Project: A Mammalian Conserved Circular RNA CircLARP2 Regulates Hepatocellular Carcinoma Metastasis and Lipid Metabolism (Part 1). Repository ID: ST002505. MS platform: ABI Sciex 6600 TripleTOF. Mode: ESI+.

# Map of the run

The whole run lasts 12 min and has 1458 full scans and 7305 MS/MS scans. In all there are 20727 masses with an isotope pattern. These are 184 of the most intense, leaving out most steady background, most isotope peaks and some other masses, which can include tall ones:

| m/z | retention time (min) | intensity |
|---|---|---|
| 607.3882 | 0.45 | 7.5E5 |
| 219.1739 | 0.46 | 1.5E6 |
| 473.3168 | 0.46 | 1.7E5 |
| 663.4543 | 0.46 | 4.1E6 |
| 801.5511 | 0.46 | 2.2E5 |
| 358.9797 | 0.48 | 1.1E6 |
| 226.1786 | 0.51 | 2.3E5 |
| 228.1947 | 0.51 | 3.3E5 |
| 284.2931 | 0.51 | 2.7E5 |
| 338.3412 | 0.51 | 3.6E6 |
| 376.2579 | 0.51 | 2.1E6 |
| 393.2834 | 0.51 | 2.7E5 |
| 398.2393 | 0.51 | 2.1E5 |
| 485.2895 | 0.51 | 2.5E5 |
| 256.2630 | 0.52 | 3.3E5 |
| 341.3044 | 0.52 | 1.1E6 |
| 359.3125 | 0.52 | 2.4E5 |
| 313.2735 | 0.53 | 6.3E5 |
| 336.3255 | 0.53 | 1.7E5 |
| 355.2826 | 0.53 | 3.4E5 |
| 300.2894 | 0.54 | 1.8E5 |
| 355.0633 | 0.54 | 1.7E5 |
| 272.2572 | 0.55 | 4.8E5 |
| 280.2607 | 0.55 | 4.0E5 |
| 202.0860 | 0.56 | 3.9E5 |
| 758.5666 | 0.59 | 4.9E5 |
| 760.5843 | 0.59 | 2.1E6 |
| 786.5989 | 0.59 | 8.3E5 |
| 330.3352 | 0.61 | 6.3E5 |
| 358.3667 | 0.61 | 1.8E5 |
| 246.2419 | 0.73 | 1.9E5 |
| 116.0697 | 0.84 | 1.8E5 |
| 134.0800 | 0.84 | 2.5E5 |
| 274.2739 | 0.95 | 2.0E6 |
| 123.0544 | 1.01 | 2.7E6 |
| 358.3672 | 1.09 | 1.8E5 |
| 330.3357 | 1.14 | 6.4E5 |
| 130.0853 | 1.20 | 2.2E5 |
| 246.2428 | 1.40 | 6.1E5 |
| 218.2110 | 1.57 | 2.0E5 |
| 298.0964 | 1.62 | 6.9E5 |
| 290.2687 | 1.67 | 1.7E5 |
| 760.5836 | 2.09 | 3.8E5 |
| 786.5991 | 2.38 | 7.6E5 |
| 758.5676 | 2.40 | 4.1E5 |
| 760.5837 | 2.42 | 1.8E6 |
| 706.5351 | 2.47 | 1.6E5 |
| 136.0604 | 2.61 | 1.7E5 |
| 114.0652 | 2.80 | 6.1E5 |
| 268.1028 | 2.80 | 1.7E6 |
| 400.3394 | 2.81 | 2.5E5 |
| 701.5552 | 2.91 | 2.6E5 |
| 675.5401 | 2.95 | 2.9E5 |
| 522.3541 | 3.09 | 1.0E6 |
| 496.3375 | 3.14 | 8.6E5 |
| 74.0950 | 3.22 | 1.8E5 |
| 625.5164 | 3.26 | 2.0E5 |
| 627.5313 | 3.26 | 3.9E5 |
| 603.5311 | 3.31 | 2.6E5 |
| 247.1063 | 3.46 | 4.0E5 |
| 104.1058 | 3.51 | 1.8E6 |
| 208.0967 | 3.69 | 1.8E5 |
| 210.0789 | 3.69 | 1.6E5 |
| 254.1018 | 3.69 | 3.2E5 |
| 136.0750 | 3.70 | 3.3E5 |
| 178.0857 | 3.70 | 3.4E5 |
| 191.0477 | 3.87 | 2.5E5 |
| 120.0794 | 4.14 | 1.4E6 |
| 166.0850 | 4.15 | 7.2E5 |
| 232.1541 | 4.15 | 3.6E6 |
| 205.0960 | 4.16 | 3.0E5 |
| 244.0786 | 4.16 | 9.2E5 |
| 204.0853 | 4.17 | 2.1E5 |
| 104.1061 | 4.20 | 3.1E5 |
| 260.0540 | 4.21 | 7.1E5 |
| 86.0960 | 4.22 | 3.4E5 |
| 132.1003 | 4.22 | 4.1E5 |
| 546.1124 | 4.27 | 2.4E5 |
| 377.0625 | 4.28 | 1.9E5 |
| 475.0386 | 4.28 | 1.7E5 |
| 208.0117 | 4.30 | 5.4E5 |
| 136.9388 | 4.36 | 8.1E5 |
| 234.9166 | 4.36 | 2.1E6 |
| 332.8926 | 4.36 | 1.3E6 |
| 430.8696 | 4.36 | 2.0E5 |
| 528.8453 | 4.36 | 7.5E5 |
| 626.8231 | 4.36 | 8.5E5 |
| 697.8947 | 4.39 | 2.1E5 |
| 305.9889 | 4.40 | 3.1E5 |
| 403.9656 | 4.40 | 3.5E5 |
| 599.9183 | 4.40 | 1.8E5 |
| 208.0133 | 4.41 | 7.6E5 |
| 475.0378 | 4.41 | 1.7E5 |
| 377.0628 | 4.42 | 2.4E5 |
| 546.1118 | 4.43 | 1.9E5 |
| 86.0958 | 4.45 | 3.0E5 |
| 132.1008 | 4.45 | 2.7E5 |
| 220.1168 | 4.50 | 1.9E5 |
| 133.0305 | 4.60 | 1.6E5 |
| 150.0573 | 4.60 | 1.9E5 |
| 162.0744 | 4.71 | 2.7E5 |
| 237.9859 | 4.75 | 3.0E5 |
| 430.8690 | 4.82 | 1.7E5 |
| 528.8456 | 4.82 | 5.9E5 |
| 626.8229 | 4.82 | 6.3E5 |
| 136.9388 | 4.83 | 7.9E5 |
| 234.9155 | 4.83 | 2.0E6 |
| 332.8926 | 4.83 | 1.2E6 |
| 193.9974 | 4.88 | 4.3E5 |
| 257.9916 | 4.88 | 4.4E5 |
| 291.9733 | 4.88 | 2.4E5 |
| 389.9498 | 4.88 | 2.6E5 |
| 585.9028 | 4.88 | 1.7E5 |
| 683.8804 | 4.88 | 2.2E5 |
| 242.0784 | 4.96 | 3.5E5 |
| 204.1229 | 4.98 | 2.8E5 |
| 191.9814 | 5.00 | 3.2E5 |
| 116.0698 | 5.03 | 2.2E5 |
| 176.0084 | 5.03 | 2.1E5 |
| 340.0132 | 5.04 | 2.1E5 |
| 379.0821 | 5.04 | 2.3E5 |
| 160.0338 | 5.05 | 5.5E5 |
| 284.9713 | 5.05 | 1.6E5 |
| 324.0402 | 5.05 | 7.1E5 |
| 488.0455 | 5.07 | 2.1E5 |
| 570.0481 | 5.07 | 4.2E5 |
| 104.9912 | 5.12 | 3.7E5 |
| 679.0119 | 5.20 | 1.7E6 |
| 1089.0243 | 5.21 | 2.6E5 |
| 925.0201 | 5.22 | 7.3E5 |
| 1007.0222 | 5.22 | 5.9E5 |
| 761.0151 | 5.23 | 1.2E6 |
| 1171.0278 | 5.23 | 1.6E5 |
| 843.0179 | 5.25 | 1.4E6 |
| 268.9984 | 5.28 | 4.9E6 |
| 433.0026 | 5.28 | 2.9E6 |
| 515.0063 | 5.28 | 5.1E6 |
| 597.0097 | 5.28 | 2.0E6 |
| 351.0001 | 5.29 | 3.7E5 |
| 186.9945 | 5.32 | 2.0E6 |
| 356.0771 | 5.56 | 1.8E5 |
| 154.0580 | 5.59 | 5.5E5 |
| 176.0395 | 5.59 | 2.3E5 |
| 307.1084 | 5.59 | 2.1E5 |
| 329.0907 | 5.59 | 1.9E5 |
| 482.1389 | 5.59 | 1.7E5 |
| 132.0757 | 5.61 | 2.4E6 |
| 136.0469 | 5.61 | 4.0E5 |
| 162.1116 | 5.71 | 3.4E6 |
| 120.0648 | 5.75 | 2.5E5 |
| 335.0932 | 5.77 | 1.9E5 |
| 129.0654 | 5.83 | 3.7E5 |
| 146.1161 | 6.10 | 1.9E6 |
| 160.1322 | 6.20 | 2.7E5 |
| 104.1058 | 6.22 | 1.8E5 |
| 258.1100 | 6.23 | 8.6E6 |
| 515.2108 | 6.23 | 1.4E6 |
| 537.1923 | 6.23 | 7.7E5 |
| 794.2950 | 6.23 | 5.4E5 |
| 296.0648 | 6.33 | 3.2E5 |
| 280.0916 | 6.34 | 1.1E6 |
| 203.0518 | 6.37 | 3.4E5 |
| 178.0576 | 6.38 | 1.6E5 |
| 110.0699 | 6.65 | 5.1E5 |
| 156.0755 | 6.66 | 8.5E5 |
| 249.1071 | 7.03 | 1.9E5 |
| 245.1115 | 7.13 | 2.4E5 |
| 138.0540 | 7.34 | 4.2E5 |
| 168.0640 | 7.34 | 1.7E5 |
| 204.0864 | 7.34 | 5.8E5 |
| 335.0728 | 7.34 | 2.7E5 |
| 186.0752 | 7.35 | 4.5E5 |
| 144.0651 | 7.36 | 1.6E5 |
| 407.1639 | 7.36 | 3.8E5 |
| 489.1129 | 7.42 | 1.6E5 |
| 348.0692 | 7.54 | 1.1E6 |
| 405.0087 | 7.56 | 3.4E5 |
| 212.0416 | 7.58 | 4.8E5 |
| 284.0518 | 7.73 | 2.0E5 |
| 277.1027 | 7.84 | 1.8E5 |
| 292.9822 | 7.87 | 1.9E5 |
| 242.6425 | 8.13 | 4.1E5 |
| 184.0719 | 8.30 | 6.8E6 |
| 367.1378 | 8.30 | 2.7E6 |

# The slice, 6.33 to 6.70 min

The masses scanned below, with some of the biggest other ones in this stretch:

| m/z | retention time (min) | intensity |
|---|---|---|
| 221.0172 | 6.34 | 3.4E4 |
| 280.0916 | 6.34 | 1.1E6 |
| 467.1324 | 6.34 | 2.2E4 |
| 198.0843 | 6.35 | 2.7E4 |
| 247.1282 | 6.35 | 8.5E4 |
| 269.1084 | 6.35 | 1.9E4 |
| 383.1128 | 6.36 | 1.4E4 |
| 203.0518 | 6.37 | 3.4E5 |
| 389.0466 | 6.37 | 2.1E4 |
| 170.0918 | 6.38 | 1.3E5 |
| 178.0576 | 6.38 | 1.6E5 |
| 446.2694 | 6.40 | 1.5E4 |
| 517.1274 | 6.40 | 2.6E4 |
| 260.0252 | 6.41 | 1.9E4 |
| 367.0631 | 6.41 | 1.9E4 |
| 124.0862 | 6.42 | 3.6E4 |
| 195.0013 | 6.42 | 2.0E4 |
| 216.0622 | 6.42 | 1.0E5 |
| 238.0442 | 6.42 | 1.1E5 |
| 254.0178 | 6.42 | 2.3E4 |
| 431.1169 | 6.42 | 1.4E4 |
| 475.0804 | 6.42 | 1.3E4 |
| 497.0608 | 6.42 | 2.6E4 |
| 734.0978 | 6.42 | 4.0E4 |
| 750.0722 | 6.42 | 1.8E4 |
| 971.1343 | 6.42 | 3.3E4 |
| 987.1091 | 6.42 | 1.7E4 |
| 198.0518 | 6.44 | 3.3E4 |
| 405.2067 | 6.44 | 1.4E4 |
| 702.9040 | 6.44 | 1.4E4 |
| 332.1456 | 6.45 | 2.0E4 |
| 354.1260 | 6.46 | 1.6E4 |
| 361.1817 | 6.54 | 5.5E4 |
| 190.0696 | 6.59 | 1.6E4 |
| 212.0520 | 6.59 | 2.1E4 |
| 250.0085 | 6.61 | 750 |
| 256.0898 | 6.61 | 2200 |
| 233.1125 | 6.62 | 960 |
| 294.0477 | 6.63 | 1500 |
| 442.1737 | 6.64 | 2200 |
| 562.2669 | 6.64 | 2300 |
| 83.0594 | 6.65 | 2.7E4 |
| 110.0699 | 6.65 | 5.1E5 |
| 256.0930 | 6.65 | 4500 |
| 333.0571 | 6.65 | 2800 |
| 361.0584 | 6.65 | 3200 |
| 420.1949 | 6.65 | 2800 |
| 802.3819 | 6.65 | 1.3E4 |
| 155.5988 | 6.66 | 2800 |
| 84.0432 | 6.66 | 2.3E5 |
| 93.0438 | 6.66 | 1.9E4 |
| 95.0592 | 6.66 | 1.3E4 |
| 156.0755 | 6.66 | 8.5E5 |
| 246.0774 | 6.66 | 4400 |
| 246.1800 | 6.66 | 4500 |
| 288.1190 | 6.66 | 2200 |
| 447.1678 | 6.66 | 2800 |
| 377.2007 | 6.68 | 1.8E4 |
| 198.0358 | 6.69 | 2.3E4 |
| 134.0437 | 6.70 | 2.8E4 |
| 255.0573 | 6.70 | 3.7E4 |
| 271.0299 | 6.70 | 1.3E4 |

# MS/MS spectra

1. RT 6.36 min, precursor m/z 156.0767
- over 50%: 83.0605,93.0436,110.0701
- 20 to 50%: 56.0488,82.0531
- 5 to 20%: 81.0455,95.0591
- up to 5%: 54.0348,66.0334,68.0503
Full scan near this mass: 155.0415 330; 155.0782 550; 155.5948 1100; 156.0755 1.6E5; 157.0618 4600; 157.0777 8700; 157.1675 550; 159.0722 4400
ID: Neutral formula C6H9N3O2 ([M+H]+); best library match histidine, SMILES NC(Cc1cnc[nH]1)C(=O)O. (Carboxylic acids and derivatives).
Peaks: 54.0348 = C3H4N+; 56.0488 = C3H6N+; 66.0334 = C4H4N+ (C2H6N2O2 lost); 68.0503 = C4H6N+ (C2H4N2O2 lost); 81.0455 = C4H5N2+ (C2H5NO2 lost); 83.0605 = C4H7N2+ (C2H3NO2 lost); 93.0436 = C5H5N2+ (CH5NO2 lost); 95.0591 = C5H7N2+ (CH3NO2 lost); 110.0701 = C5H8N3+ histidine immonium

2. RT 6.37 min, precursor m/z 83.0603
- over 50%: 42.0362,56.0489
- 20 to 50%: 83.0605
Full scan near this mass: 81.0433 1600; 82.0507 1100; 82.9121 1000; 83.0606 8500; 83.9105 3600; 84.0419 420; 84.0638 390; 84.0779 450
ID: Appears at about the same time as scan 1, whose fragments include this mass, so it may be a piece formed before the scan. Without that clue: Ion formula C4H7N2+; adduct and structure open. (p = 0.98). Likely class: Azoles. A better scan would help confirm this.
Peaks: 56.0489 = C3H6N+ (HCN lost); 83.0605 = precursor

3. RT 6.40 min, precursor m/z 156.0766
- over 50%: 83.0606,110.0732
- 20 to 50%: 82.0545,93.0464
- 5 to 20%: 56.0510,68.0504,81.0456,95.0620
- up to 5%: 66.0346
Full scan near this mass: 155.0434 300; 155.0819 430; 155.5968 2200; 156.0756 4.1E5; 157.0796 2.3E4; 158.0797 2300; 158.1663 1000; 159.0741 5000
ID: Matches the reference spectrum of histidine. Formula C6H9N3O2, ion [M+H]+, structure NC(Cc1cnc[nH]1)C(=O)O. Compound class: Organic acids and derivatives > Carboxylic acids and derivatives.
Peaks: 68.0504 = C4H6N+ (C2H4N2O2 lost); 81.0456 = C4H5N2+ (C2H5NO2 lost); 83.0606 = C4H7N2+ (C2H3NO2 lost)

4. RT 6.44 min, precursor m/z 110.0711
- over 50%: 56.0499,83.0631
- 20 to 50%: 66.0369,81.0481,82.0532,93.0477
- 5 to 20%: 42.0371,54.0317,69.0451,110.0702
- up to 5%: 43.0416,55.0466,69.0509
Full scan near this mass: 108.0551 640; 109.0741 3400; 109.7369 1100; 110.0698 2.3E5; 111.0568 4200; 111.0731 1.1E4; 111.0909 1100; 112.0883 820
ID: Comes out with scan 1, which has this ion among its fragments, so it may be a piece broken off in the ion source. Without that clue: Ion formula C5H8N3+; adduct and structure open. A better scan would help confirm this.

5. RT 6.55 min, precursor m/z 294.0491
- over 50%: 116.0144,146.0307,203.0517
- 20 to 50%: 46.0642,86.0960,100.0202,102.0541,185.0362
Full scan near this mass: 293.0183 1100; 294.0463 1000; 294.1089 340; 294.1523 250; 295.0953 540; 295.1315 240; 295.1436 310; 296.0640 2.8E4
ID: Ion formula C8H18KNO6P+; adduct and structure open. This ion alone may not settle the call. Much of the strong signal is not assigned to this ion.

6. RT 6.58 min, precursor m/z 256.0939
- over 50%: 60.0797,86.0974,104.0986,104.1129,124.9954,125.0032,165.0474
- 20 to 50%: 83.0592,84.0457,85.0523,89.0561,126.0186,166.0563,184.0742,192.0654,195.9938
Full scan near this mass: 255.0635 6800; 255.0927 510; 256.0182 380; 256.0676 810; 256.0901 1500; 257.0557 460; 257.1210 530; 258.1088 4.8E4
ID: Ion formula C8H19NO6P+; adduct and structure open. A better scan would help confirm this.

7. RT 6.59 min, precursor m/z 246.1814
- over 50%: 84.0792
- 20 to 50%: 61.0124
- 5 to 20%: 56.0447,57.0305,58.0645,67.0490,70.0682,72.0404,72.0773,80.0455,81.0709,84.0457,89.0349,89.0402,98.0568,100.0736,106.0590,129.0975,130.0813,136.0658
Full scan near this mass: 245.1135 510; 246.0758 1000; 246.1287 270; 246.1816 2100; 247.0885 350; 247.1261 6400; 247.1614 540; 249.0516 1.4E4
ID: Best ion formula, uncertain: C11H24N3O3+. (p = 0.74). Likely class: Carboxylic acids and derivatives.
Peaks: 58.0645 = C3H8N+; 81.0709 = C6H9+; 84.0792 = C5H10N+; 89.0349 = C2H5N2O2+

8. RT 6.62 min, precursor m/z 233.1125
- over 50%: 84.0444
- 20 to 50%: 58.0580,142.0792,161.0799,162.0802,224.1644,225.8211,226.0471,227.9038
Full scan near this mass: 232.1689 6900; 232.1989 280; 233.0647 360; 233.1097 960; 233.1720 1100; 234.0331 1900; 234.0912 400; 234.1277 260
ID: Best ion formula, uncertain: C9H17N2O5+. A better scan would help confirm this. The spectrum may be mixed.

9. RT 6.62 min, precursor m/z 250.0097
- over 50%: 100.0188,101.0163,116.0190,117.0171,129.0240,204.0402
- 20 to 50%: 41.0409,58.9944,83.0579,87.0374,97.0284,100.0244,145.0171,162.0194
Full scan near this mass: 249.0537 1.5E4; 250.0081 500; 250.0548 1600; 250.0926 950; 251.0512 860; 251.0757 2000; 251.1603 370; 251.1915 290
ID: Best ion formula, uncertain: C5H10NNaO7P+. This ion alone may not settle the call. Much of the strong signal is not assigned to this ion. The spectrum may be mixed.

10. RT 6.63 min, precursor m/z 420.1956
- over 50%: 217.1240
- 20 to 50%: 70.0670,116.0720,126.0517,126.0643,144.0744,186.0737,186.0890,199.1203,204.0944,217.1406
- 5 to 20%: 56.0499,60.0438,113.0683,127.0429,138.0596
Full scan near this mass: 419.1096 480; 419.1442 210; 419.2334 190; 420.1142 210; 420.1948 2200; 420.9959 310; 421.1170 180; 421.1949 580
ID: Ion formula C17H30N3O9+; adduct and structure open. A better scan would help confirm this.

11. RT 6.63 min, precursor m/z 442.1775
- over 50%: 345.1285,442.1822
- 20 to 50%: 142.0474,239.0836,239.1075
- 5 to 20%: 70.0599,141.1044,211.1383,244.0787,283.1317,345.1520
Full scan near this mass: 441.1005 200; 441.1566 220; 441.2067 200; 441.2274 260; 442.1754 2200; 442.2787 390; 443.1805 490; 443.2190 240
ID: Likely formula C17H29N3O9 ([M+Na]+, ion C17H29N3NaO9+). (p = 0.82). Likely class: Organooxygen compounds. This ion alone may not settle the call.
Peaks: 142.0474 = C4H9NNaO3+; 239.1075 = C16H15O2+; 442.1822 = precursor

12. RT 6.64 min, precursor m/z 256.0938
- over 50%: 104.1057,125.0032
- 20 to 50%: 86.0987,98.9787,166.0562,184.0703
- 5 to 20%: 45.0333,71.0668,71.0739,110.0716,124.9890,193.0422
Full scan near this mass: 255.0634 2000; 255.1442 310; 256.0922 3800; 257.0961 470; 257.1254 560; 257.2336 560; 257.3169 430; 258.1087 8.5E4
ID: Ion formula C8H19NO6P+; adduct and structure open. A better scan would help confirm this. (p = 0.94).
Peaks: 45.0333 = C2H5O+; 104.1057 = C5H14NO+
Ranked candidates for C8H18NO6P [M+H]+: C[N+](C)(C)CCOP(=O)([O-])OCC(=O)CO (in silico) (0.09); CC(OP(=O)([O-])OCC[N+](C)(C)C)C(=O)O (in silico) (0.03); other (0.88)

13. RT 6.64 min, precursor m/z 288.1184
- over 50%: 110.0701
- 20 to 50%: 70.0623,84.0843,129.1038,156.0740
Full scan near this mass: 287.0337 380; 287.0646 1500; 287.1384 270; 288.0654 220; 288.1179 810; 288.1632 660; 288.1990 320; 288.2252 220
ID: Best ion formula, uncertain: C11H18N3O6+. The spectrum may be mixed.

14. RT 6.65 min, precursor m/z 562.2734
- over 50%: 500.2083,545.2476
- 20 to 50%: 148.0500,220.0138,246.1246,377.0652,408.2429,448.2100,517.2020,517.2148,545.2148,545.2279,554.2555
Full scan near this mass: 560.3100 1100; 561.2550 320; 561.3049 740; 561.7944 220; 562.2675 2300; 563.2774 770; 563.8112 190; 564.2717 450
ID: Losses from the precursor: NH3 to 545.2476, C2H7N to 517.2148.

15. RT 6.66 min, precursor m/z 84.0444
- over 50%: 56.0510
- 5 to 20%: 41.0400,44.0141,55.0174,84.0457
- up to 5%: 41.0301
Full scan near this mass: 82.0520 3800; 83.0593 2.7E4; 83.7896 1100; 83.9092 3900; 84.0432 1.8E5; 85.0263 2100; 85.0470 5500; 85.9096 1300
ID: Ion formula C4H6NO+; adduct and structure open. Possibly formed in the source.

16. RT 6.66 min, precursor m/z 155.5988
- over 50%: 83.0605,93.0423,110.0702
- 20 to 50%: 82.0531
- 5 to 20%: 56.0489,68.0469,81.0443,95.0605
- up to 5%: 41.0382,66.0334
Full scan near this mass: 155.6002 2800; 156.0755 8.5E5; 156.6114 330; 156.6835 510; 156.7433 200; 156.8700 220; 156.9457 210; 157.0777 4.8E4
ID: Unknown. The spectrum may be mixed.

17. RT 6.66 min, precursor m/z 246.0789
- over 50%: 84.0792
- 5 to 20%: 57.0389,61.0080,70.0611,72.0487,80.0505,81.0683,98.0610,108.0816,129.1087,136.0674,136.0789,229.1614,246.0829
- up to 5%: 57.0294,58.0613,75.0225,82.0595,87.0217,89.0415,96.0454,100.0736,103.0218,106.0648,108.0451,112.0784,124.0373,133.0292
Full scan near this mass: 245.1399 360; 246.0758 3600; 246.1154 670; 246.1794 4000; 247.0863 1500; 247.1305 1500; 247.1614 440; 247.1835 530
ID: Tentative formulas, best first: C10H16NO4S+, score 0.37. By mass alone: 108.0816 C7H10N+, 98.0610 C5H8NO+, 84.0792 C5H10N+, 80.0505 C5H6N+.

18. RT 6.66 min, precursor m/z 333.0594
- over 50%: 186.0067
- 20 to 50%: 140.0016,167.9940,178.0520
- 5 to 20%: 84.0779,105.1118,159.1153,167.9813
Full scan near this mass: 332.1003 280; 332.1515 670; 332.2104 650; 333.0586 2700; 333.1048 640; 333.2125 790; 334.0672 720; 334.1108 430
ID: Tentative formulas, best first: C10H14N4O7P+, score 0.47. By mass alone: 105.1118 C3H13N4+.

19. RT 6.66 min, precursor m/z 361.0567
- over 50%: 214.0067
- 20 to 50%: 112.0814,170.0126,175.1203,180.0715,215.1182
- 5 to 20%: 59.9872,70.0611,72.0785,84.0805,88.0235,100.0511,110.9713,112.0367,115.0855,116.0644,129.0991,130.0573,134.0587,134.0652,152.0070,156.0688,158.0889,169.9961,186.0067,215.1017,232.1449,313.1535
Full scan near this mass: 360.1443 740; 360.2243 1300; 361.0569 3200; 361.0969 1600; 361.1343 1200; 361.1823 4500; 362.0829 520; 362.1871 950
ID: By mass alone: 115.0855 C5H11N2O+, 84.0805 C5H10N+. The spectrum may be mixed.

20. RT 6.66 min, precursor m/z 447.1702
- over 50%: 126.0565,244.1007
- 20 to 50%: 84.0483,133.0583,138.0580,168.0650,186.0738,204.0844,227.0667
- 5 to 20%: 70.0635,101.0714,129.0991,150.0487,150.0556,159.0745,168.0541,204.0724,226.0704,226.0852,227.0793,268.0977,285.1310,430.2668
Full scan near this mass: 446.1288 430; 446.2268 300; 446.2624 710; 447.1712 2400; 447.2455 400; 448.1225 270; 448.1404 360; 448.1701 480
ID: Best ion formula, uncertain: C17H27N4O10+. (p = 0.65).
Peaks: 101.0714 = C4H9N2O+; 150.0556 = C8H8NO2+; 168.0541 = C10H6N3+; 168.0650 = C8H10NO3+; 226.0704 = C10H12NO5+; 226.0852 = C14H12NO2+; 227.0667 = C9H11N2O5+; 227.0793 = C13H11N2O2+; 268.0977 = C16H14NO3+
Ranked candidates for C17H26N4O10 [M+H]+: CC(=O)NC1C(OCC2OC(n3ccc(N)nc3=O)C(O)C2O)OC(CO)C(O)C1O (0.10); CC(=O)NC1C(OC2C(CO)OC(n3ccc(N)nc3=O)C2O)OC(CO)C(O)C1O (0.04); other (0.86)

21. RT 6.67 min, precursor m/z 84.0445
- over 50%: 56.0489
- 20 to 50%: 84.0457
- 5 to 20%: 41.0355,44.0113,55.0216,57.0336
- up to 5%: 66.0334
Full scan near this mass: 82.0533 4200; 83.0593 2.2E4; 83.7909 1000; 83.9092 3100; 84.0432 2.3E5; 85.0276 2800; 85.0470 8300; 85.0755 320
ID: Best ion formula, uncertain: C4H6NO+. Possibly formed in the source. (p = 0.78).
Peaks: 56.0489 = C3H6N+ (CO lost); 57.0336 = C3H5O+ (HCN lost); 66.0334 = C4H4N+ (H2O lost)

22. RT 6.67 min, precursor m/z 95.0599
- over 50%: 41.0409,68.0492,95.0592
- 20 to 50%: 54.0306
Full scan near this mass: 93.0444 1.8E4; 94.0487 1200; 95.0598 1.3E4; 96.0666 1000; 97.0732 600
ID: This mass peaks at the same time as that of scan 1, which has this ion among its fragments, so it may be a piece formed before the scan. Going by this scan only: Ion formula C5H7N2+; adduct and structure open. A better scan would help confirm this. Much of the strong signal is not assigned to this ion.

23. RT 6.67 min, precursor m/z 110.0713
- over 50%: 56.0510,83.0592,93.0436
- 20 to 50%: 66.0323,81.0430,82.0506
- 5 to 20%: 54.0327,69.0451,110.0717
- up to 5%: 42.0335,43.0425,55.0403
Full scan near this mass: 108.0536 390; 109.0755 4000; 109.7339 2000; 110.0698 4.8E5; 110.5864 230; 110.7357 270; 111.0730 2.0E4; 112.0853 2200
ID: This mass peaks at the same time as that of scan 1, which has this ion among its fragments, so it may be a piece formed before the scan. Going by this scan only: Ion formula C5H8N3+; adduct and structure open. Possibly formed in the source. (p = 1.00).
Peaks: 54.0327 = C3H4N+ (C2H4N2 lost); 66.0323 = C4H4N+ (CH4N2 lost); 69.0451 = C3H5N2+ (C2H3N lost); 83.0592 = C4H7N2+ (HCN lost); 93.0436 = C5H5N2+ (NH3 lost); 110.0717 = precursor

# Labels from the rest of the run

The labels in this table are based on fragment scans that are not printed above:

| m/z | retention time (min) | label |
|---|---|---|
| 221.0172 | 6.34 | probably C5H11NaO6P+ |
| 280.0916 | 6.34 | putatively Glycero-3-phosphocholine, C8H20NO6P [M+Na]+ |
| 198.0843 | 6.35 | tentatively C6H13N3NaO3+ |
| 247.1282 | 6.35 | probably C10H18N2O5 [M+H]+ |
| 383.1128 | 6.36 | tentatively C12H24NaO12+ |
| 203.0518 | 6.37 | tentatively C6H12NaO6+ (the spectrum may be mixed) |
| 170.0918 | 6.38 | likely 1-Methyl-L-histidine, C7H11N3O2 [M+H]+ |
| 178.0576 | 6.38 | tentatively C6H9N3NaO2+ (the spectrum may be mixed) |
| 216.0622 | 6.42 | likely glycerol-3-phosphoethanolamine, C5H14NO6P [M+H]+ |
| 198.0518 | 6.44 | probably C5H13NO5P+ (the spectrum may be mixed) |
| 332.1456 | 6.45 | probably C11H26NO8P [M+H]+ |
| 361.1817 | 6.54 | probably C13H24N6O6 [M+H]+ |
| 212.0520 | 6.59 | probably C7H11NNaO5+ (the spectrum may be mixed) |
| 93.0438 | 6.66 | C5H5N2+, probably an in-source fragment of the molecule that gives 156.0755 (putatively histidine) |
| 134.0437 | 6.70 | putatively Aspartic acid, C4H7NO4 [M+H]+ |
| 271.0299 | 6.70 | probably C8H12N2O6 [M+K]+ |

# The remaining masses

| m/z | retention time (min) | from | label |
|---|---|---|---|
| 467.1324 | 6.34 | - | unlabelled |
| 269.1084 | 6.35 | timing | probably [M+Na]+ of the molecule that gives 247.1282 (C10H18N2O5) |
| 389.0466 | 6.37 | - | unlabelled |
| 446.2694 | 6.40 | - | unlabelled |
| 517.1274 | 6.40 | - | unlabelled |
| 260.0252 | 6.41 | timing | probably [M+2Na-H]+ of the molecule that gives 216.0622 (likely glycerol-3-phosphoethanolamine) |
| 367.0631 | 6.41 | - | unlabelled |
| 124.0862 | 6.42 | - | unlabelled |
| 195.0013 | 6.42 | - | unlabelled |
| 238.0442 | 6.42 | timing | probably [M+Na]+ of the molecule that gives 216.0622 (likely glycerol-3-phosphoethanolamine) |
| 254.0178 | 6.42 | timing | probably [M+K]+ of the molecule that gives 216.0622 (likely glycerol-3-phosphoethanolamine) |
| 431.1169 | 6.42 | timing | probably [2M+H]+ of the molecule that gives 216.0622 (likely glycerol-3-phosphoethanolamine) |
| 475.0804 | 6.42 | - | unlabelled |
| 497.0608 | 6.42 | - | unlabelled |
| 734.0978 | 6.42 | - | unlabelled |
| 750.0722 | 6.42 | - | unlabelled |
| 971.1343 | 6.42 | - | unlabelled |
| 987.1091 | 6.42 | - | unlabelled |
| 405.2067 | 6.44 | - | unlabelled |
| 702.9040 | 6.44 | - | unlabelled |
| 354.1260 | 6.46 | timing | probably [M+Na]+ of the molecule that gives 332.1456 (C11H26NO8P) |
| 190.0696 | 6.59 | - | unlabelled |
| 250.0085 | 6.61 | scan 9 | tentatively C5H10NNaO7P+ (the spectrum may be mixed) |
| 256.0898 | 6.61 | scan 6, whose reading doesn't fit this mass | unlabelled |
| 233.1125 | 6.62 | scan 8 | tentatively C9H17N2O5+ (the spectrum may be mixed) |
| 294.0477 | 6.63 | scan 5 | probably C8H18KNO6P+ (the spectrum may be mixed) |
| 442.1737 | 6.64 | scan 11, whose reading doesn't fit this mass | unlabelled |
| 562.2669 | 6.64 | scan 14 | unlabelled |
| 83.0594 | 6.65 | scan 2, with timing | C4H7N2+, probably an in-source fragment of the molecule that gives 156.0755 (putatively histidine) |
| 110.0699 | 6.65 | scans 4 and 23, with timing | C5H8N3+, probably an in-source fragment of the molecule that gives 156.0755 (putatively histidine) |
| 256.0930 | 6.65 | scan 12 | probably C8H19NO6P+ |
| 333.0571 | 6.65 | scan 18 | unlabelled |
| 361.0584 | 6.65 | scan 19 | unlabelled |
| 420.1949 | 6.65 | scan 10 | probably C17H30N3O9+ |
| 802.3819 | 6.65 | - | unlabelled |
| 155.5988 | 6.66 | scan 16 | unlabelled |
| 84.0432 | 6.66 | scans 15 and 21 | probably C4H6NO+ |
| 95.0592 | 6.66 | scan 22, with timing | C5H7N2+, probably an in-source fragment of the molecule that gives 156.0755 (putatively histidine) |
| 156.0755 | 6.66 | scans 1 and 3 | putatively histidine, C6H9N3O2 [M+H]+ |
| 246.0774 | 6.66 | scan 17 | unlabelled |
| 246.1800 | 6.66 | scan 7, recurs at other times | tentatively C11H24N3O3+ (perhaps background, or a peak's tail) |
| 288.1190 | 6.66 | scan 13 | tentatively C11H18N3O6+ (the spectrum may be mixed) |
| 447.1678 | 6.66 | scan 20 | tentatively C17H27N4O10+ |
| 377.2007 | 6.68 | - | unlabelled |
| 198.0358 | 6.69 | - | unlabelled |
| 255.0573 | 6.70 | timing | probably [M+Na]+ of the molecule that gives 271.0299 (C8H12N2O6) |

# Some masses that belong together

- At 6.35 min, 2 masses probably come from one molecule, C10H18N2O5: 247.1282 [M+H]+ and 269.1084 [M+Na]+.
- At 6.42 min, 5 masses probably come from one molecule, likely glycerol-3-phosphoethanolamine (C5H14NO6P): 216.0622 [M+H]+, 238.0442 [M+Na]+, 254.0178 [M+K]+, 260.0252 [M+2Na-H]+ and 431.1169 [2M+H]+.
- At 6.45 min, 2 masses probably come from one molecule, C11H26NO8P: 332.1456 [M+H]+ and 354.1260 [M+Na]+.
- At 6.66 min, 5 masses probably come from one molecule, putatively histidine (C6H9N3O2): 156.0755 [M+H]+, 83.0594 fragment, 93.0438 fragment, 95.0592 fragment and 110.0699 fragment.
- At 6.70 min, 2 masses probably come from one molecule, C8H12N2O6: 271.0299 [M+K]+ and 255.0573 [M+Na]+.